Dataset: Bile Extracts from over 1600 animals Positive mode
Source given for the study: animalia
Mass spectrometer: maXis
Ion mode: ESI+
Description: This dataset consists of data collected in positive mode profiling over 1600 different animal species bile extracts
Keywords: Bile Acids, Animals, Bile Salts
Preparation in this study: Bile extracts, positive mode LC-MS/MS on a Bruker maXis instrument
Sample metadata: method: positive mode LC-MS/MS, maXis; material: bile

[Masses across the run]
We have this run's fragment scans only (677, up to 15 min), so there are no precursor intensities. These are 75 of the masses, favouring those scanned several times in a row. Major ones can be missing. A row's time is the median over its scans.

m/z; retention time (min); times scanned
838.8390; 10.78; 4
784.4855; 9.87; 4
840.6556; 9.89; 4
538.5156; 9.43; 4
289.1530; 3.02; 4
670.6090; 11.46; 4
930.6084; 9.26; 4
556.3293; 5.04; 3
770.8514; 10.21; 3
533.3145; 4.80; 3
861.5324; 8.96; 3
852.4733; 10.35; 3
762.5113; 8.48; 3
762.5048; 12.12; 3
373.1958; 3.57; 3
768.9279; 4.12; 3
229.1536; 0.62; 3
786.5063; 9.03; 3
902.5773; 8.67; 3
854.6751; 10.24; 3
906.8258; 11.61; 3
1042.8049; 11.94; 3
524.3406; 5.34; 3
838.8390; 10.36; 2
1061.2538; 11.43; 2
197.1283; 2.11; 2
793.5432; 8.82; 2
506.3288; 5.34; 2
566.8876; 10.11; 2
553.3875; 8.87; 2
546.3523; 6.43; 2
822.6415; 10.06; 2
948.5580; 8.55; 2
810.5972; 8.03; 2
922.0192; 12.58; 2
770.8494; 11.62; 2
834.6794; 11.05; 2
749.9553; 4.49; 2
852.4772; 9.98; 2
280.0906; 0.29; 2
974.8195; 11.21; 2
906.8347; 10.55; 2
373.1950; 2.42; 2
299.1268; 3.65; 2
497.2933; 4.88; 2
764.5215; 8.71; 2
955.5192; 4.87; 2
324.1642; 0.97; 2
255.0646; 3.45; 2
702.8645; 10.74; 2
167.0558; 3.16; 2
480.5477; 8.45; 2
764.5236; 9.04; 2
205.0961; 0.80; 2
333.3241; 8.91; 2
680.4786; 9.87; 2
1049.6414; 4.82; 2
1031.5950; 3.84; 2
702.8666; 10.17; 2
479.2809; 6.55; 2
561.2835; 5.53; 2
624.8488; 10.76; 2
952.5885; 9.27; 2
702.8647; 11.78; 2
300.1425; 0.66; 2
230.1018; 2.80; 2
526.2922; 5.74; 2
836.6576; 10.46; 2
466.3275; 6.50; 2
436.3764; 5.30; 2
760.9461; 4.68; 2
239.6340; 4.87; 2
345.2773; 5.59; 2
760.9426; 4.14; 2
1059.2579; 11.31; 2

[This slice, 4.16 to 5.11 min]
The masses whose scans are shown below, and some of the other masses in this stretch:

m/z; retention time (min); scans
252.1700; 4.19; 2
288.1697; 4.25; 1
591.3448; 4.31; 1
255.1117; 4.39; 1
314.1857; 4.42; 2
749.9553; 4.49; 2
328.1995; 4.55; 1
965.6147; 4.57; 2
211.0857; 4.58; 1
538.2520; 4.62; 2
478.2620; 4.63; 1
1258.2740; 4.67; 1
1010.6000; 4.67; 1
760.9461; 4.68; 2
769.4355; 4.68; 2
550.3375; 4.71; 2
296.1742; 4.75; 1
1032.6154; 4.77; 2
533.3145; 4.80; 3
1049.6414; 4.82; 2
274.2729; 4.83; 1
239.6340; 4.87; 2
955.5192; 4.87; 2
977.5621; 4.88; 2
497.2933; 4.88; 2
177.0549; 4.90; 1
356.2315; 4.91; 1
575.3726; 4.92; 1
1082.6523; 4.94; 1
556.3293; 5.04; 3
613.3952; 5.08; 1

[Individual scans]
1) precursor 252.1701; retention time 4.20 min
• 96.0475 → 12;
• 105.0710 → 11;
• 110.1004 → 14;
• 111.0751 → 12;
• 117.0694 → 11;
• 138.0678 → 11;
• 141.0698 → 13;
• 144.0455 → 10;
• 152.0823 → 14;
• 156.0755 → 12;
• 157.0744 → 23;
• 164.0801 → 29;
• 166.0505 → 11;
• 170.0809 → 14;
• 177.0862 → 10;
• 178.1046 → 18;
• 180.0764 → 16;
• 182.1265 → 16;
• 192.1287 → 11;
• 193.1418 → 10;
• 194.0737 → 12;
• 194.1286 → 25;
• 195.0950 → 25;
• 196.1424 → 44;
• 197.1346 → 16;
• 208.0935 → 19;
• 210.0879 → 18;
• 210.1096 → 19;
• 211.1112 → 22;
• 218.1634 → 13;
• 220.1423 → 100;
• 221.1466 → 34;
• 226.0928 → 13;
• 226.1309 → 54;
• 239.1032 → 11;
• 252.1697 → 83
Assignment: Composition C13H22N3O2+; not identified further. This scan alone may not settle the call.

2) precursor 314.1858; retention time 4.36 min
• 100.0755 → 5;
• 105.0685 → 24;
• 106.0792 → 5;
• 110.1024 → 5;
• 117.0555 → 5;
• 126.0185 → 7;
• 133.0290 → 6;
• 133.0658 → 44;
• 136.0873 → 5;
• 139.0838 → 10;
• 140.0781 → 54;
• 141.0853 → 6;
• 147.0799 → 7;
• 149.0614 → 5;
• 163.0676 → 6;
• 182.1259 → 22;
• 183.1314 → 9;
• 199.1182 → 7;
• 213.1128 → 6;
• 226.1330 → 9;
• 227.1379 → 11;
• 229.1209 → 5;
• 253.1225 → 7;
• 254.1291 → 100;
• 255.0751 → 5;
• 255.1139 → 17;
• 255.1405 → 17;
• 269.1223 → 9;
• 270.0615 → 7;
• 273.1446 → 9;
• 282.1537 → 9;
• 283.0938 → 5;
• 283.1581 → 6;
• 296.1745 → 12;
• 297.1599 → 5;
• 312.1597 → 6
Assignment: C18H24N3O2+; most likely C18H23N3O2 as [M+H]+. No structure assigned. (p = 0.91).
Fragment ions:
- 100.0755 = C5H10NO+
- 105.0685 = C8H9+
- 133.0290 = C8H5O2+
- 136.0873 = C7H10N3+
- 147.0799 = C10H11O+
- 226.1330 = C14H16N3+ (loss of C4H8O2)
- 229.1209 = C15H17O2+ (loss of C3H7N3)
- 253.1225 = C17H17O2+ (loss of CH7N3)
- 255.1139 = C15H15N2O2+ (loss of C3H9N)
- 296.1745 = C18H22N3O+ (loss of H2O)
- 297.1599 = C18H21N2O2+ (loss of NH3)

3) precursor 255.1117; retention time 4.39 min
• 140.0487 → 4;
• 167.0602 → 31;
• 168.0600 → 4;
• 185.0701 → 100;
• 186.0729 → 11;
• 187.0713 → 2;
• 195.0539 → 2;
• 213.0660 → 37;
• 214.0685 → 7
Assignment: Composition C15H15N2O2+; not identified further. (p = 0.99).
Fragment ions:
- 167.0602 = C11H7N2+ (loss of C4H8O2)
- 185.0701 = C11H9N2O+ (loss of C4H6O)
- 213.0660 = C12H9N2O2+ (loss of C3H6)

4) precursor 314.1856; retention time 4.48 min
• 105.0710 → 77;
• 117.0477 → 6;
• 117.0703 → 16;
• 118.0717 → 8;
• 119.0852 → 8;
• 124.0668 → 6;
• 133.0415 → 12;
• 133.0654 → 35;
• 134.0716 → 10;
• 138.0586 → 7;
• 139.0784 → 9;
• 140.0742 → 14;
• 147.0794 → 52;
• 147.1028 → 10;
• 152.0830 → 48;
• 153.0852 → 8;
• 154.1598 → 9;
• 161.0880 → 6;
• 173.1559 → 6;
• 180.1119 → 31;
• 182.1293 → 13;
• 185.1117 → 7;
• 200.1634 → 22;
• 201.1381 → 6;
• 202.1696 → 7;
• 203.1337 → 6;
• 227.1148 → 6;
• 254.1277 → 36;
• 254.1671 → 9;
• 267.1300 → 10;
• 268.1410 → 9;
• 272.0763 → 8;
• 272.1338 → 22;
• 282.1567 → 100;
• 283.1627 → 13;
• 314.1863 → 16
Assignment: C18H24N3O2+; most likely C18H23N3O2 as [M+H]+. No structure assigned.

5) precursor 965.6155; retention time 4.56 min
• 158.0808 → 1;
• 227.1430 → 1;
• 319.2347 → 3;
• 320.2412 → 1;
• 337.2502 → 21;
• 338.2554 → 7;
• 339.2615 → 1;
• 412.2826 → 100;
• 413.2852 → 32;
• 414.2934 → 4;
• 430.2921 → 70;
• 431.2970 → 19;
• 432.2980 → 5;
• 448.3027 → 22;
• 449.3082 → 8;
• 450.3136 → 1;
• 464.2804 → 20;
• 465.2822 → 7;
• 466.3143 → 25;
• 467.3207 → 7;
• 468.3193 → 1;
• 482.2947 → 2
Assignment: Tentative composition C54H93O10S2+. This ion alone may not settle the call. (p = 0.64).
Fragment ions:
- 337.2502 = C24H33O+

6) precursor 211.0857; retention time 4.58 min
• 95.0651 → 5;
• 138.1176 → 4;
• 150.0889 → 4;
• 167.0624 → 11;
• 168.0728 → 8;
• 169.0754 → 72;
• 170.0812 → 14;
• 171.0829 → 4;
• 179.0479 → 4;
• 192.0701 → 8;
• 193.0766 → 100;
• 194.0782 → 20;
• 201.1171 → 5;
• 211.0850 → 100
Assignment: Likely 1-acetyl beta carboline, CC(=O)c1nccc2c1[nH]c1ccccc12 (C13H10N2O, [M+H]+). (p = 0.86). Likely class: Harmala alkaloids. This scan alone may not settle the call.
Structure candidates for C13H10N2O [M+H]+, most likely first:
- 86% 1-acetyl beta carboline, CC(=O)c1nccc2c1[nH]c1ccccc12
- 14% something else
Fragment ions:
- 169.0754 = C11H9N2+ (loss of C2H2O)
- 193.0766 = C13H9N2+ (loss of H2O)
- 211.0850 = C13H11N2O+ (precursor)

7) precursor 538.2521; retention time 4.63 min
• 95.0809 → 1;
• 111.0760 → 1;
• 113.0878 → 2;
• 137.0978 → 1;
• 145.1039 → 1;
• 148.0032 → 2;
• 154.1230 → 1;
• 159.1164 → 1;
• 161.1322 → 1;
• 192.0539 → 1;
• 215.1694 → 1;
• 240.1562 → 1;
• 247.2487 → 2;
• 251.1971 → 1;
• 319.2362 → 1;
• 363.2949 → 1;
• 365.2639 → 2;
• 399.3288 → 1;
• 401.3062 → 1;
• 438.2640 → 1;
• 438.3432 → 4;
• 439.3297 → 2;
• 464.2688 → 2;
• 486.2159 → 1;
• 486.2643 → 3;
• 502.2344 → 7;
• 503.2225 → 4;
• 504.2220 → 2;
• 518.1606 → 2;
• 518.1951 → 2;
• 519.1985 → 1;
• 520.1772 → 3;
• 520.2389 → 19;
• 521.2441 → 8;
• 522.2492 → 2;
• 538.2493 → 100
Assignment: Precursor loses H2O to 520.2389. By mass alone: 161.1322 C12H17+, 159.1164 C12H15+. No formula scored well. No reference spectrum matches.

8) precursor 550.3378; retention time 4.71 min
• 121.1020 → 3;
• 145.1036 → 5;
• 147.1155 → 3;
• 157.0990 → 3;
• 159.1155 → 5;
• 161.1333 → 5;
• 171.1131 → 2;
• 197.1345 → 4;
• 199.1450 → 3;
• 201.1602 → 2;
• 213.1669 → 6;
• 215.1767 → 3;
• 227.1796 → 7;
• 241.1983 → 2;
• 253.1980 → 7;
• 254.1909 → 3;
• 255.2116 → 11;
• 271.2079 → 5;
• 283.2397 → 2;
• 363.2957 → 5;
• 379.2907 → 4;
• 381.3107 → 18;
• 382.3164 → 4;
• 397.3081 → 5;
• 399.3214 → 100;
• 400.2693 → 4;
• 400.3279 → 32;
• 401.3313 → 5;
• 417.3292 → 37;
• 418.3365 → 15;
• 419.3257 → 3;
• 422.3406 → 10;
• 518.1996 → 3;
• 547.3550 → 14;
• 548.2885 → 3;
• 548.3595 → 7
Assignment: Composition C27H52NO8S+; not identified further. This scan alone may not settle the call.

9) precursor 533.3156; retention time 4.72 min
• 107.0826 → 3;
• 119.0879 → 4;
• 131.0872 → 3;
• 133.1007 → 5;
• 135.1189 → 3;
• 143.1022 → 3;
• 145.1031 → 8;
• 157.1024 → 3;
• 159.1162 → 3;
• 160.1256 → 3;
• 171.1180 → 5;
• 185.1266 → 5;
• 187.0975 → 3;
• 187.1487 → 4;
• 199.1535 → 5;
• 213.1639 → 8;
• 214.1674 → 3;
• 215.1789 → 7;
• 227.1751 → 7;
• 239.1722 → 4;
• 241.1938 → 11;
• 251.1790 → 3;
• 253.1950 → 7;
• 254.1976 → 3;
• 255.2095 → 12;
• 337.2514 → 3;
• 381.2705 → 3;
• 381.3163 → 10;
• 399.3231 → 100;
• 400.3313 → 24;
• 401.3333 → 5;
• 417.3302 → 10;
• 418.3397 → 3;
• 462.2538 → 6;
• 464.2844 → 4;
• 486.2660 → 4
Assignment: Composition C27H49O8S+; not identified further. Some main peaks are unassigned, so the spectrum may be mixed.

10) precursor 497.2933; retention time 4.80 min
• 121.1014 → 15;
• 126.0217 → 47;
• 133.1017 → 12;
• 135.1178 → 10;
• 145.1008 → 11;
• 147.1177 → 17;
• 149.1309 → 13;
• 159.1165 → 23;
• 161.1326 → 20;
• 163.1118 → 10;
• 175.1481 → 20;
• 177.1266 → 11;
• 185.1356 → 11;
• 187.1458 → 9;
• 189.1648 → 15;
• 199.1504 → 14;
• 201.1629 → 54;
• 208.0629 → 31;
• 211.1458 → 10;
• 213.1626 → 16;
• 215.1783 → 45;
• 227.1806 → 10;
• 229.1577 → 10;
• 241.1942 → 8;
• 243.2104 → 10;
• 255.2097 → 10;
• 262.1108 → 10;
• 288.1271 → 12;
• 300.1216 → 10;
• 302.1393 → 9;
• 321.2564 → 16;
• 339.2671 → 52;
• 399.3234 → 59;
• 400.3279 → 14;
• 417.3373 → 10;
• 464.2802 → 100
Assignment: Composition C27H45O6S+; not identified further. (p = 0.95). Likely class: Steroids and steroid derivatives.
Fragment ions:
- 121.1014 = C9H13+
- 133.1017 = C10H13+
- 145.1008 = C11H13+
- 149.1309 = C11H17+
- 159.1165 = C12H15+
- 161.1326 = C12H17+
- 163.1118 = C11H15O+
- 175.1481 = C13H19+
- 177.1266 = C12H17O+
- 185.1356 = C11H21S+
- 199.1504 = C12H23S+
- 201.1629 = C15H21+
- 211.1458 = C16H19+
- 213.1626 = C16H21+
- 215.1783 = C16H23+
- 227.1806 = C14H27S+
- 229.1577 = C16H21O+
- 241.1942 = C18H25+
- 243.2104 = C18H27+
- 255.2097 = C19H27+
- 321.2564 = C24H33+
- 339.2671 = C24H35O+
- 399.3234 = C27H43O2+ (loss of H2O4S)
- 417.3373 = C27H45O3+ (loss of SO3)

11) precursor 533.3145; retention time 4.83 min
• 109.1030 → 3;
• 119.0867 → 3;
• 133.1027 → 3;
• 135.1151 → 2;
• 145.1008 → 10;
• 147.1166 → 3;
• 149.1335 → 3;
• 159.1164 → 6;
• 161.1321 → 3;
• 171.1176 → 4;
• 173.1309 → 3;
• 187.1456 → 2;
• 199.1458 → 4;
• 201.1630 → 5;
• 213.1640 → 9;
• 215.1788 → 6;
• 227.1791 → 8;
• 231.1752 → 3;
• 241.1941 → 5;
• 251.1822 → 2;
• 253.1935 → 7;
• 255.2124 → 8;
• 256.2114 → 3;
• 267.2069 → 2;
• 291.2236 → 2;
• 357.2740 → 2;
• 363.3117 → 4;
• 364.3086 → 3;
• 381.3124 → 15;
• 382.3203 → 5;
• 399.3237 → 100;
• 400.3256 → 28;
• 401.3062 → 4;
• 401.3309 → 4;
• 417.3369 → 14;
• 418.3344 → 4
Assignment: Composition C27H49O8S+; not identified further. Some main peaks are unassigned, so the spectrum may be mixed.

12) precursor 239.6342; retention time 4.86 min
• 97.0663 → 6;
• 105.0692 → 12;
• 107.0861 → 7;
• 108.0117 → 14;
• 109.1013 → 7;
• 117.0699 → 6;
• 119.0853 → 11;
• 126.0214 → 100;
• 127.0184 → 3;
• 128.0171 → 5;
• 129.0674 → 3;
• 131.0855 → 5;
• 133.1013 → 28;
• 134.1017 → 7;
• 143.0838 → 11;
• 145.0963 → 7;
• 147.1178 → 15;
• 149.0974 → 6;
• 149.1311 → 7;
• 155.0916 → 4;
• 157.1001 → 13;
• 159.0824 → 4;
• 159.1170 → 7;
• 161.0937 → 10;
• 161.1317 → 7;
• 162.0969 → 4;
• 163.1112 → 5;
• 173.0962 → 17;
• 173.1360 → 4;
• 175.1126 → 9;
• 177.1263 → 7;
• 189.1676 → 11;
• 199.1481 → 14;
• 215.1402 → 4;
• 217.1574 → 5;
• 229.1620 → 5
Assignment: No formula scored well. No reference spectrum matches.

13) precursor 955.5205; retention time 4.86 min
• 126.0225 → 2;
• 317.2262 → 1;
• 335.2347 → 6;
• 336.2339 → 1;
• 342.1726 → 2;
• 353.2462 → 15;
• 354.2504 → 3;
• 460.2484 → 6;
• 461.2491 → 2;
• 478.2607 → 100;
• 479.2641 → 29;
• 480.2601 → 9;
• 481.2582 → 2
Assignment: Tentative composition C52H79N2O10S2+. This ion alone may not settle the call. (p = 0.62)

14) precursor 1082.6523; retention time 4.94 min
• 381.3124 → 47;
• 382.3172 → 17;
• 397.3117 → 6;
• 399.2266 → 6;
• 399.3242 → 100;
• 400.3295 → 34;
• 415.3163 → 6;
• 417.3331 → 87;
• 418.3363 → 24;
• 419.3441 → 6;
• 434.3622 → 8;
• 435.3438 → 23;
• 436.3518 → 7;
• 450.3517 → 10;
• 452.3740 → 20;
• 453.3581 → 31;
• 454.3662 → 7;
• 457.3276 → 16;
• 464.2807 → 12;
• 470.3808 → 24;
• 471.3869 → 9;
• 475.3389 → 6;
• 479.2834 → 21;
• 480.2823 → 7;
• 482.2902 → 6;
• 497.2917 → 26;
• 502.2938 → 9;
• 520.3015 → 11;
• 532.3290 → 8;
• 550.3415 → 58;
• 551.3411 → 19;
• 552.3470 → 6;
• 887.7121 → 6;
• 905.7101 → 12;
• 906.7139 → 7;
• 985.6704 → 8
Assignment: Tentatively CC(CCCC(C)(O)COS(=O)(=O)O)C1CCC2C3C(O)CC4CC(O)CCC4(C)C3CC(O)C12C or a related isomer (C27H48O8S, [2M+NH4]+). This ion alone may not settle the call. (p = 0.60).
Fragment ions:
- 381.3124 = C27H41O+
- 399.3242 = C27H43O2+
- 415.3163 = C27H43O3+
- 417.3331 = C27H45O3+
- 435.3438 = C27H47O4+
- 452.3740 = C27H50NO4+
- 457.3276 = C29H45O4+
- 887.7121 = C51H99O11+

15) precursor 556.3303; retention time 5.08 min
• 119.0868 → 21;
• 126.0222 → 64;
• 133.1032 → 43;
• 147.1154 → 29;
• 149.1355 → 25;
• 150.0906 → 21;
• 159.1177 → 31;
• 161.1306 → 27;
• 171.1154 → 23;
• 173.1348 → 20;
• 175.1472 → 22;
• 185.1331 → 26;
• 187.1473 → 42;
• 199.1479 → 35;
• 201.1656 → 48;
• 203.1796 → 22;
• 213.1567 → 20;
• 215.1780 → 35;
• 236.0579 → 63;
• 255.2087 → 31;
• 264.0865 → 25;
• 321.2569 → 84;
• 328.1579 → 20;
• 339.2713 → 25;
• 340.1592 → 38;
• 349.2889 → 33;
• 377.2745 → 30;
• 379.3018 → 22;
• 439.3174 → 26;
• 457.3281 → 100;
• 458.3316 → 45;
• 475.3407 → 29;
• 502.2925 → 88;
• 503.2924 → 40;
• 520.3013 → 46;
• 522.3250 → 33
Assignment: C29H50NO7S+; most likely C29H49NO7S as [M+H]+. No structure assigned. (p = 0.74).
Structure candidates for C29H49NO7S [M+H]+, most likely first:
- 13% CC(C(=O)CCC(C)C1CCC2C3C(O)CC4CC(O)CCC4(C)C3CCC12C)C(=O)NCCS(=O)(=O)O (in silico)
- 87% something else
Fragment ions:
- 126.0222 = C2H8NO3S+
- 133.1032 = C7H17S+
- 147.1154 = C11H15+
- 150.0906 = C9H12NO+
- 171.1154 = C13H15+
- 173.1348 = C10H21S+
- 175.1472 = C13H19+
- 185.1331 = C14H17+
- 187.1473 = C14H19+
- 199.1479 = C15H19+
- 201.1656 = C12H25S+
- 203.1796 = C15H23+
- 215.1780 = C16H23+
- 236.0579 = C8H14NO5S+
- 255.2087 = C19H27+
- 264.0865 = C13H14NO5+
- 328.1579 = C16H26NO4S+
- 339.2713 = C21H39OS+
- 340.1592 = C17H26NO4S+
- 457.3281 = C29H45O4+
- 475.3407 = C29H47O5+ (loss of H3NO2S)
- 502.2925 = C26H46O7S+•
- 503.2924 = C25H45NO7S+•

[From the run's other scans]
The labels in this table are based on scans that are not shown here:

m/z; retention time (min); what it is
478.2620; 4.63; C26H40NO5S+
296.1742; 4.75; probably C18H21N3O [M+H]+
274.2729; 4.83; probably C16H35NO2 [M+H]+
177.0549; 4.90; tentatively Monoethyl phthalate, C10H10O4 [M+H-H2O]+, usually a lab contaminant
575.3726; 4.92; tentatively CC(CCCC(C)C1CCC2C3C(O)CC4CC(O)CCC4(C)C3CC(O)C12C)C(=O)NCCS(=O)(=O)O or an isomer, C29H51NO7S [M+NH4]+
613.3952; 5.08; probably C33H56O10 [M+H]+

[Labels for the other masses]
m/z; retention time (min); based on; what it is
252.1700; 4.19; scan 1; probably C13H22N3O2+
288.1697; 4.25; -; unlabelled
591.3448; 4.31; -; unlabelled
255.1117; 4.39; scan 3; C15H15N2O2+
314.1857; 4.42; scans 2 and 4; probably C18H23N3O2 [M+H]+
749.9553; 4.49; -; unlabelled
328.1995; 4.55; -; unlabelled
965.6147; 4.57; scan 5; tentatively C54H93O10S2+
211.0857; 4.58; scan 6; likely 1-acetyl beta carboline, C13H10N2O [M+H]+
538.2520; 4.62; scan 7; unlabelled
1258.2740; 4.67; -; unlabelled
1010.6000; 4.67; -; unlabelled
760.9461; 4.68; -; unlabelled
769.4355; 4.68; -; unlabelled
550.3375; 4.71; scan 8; probably C27H52NO8S+
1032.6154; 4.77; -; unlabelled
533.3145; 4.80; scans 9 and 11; probably C27H49O8S+ (the spectrum may be mixed)
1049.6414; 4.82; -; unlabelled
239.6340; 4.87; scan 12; unlabelled
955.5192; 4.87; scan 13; tentatively C52H79N2O10S2+
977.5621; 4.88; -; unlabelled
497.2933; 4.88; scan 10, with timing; probably [M+H-2H2O]+ of the molecule that gives 1082.6523 (C27H48O8S)
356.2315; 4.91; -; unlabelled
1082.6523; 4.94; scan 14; tentatively CC(CCCC(C)(O)COS(=O)(=O)O)C1CCC2C3C(O)CC4CC(O)CCC4(C)C3CC(O)C12C or an isomer, C27H48O8S [2M+NH4]+
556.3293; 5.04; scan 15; probably C29H49NO7S [M+H]+

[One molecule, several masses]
- At 4.94 min, 2 masses probably come from one molecule, tentatively CC(CCCC(C)(O)COS(=O)(=O)O)C1CCC2C3C(O)CC4CC(O)CCC4(C)C3CC(O)C12C or an isomer (C27H48O8S): 1082.6523 [2M+NH4]+ and 497.2933 [M+H-2H2O]+.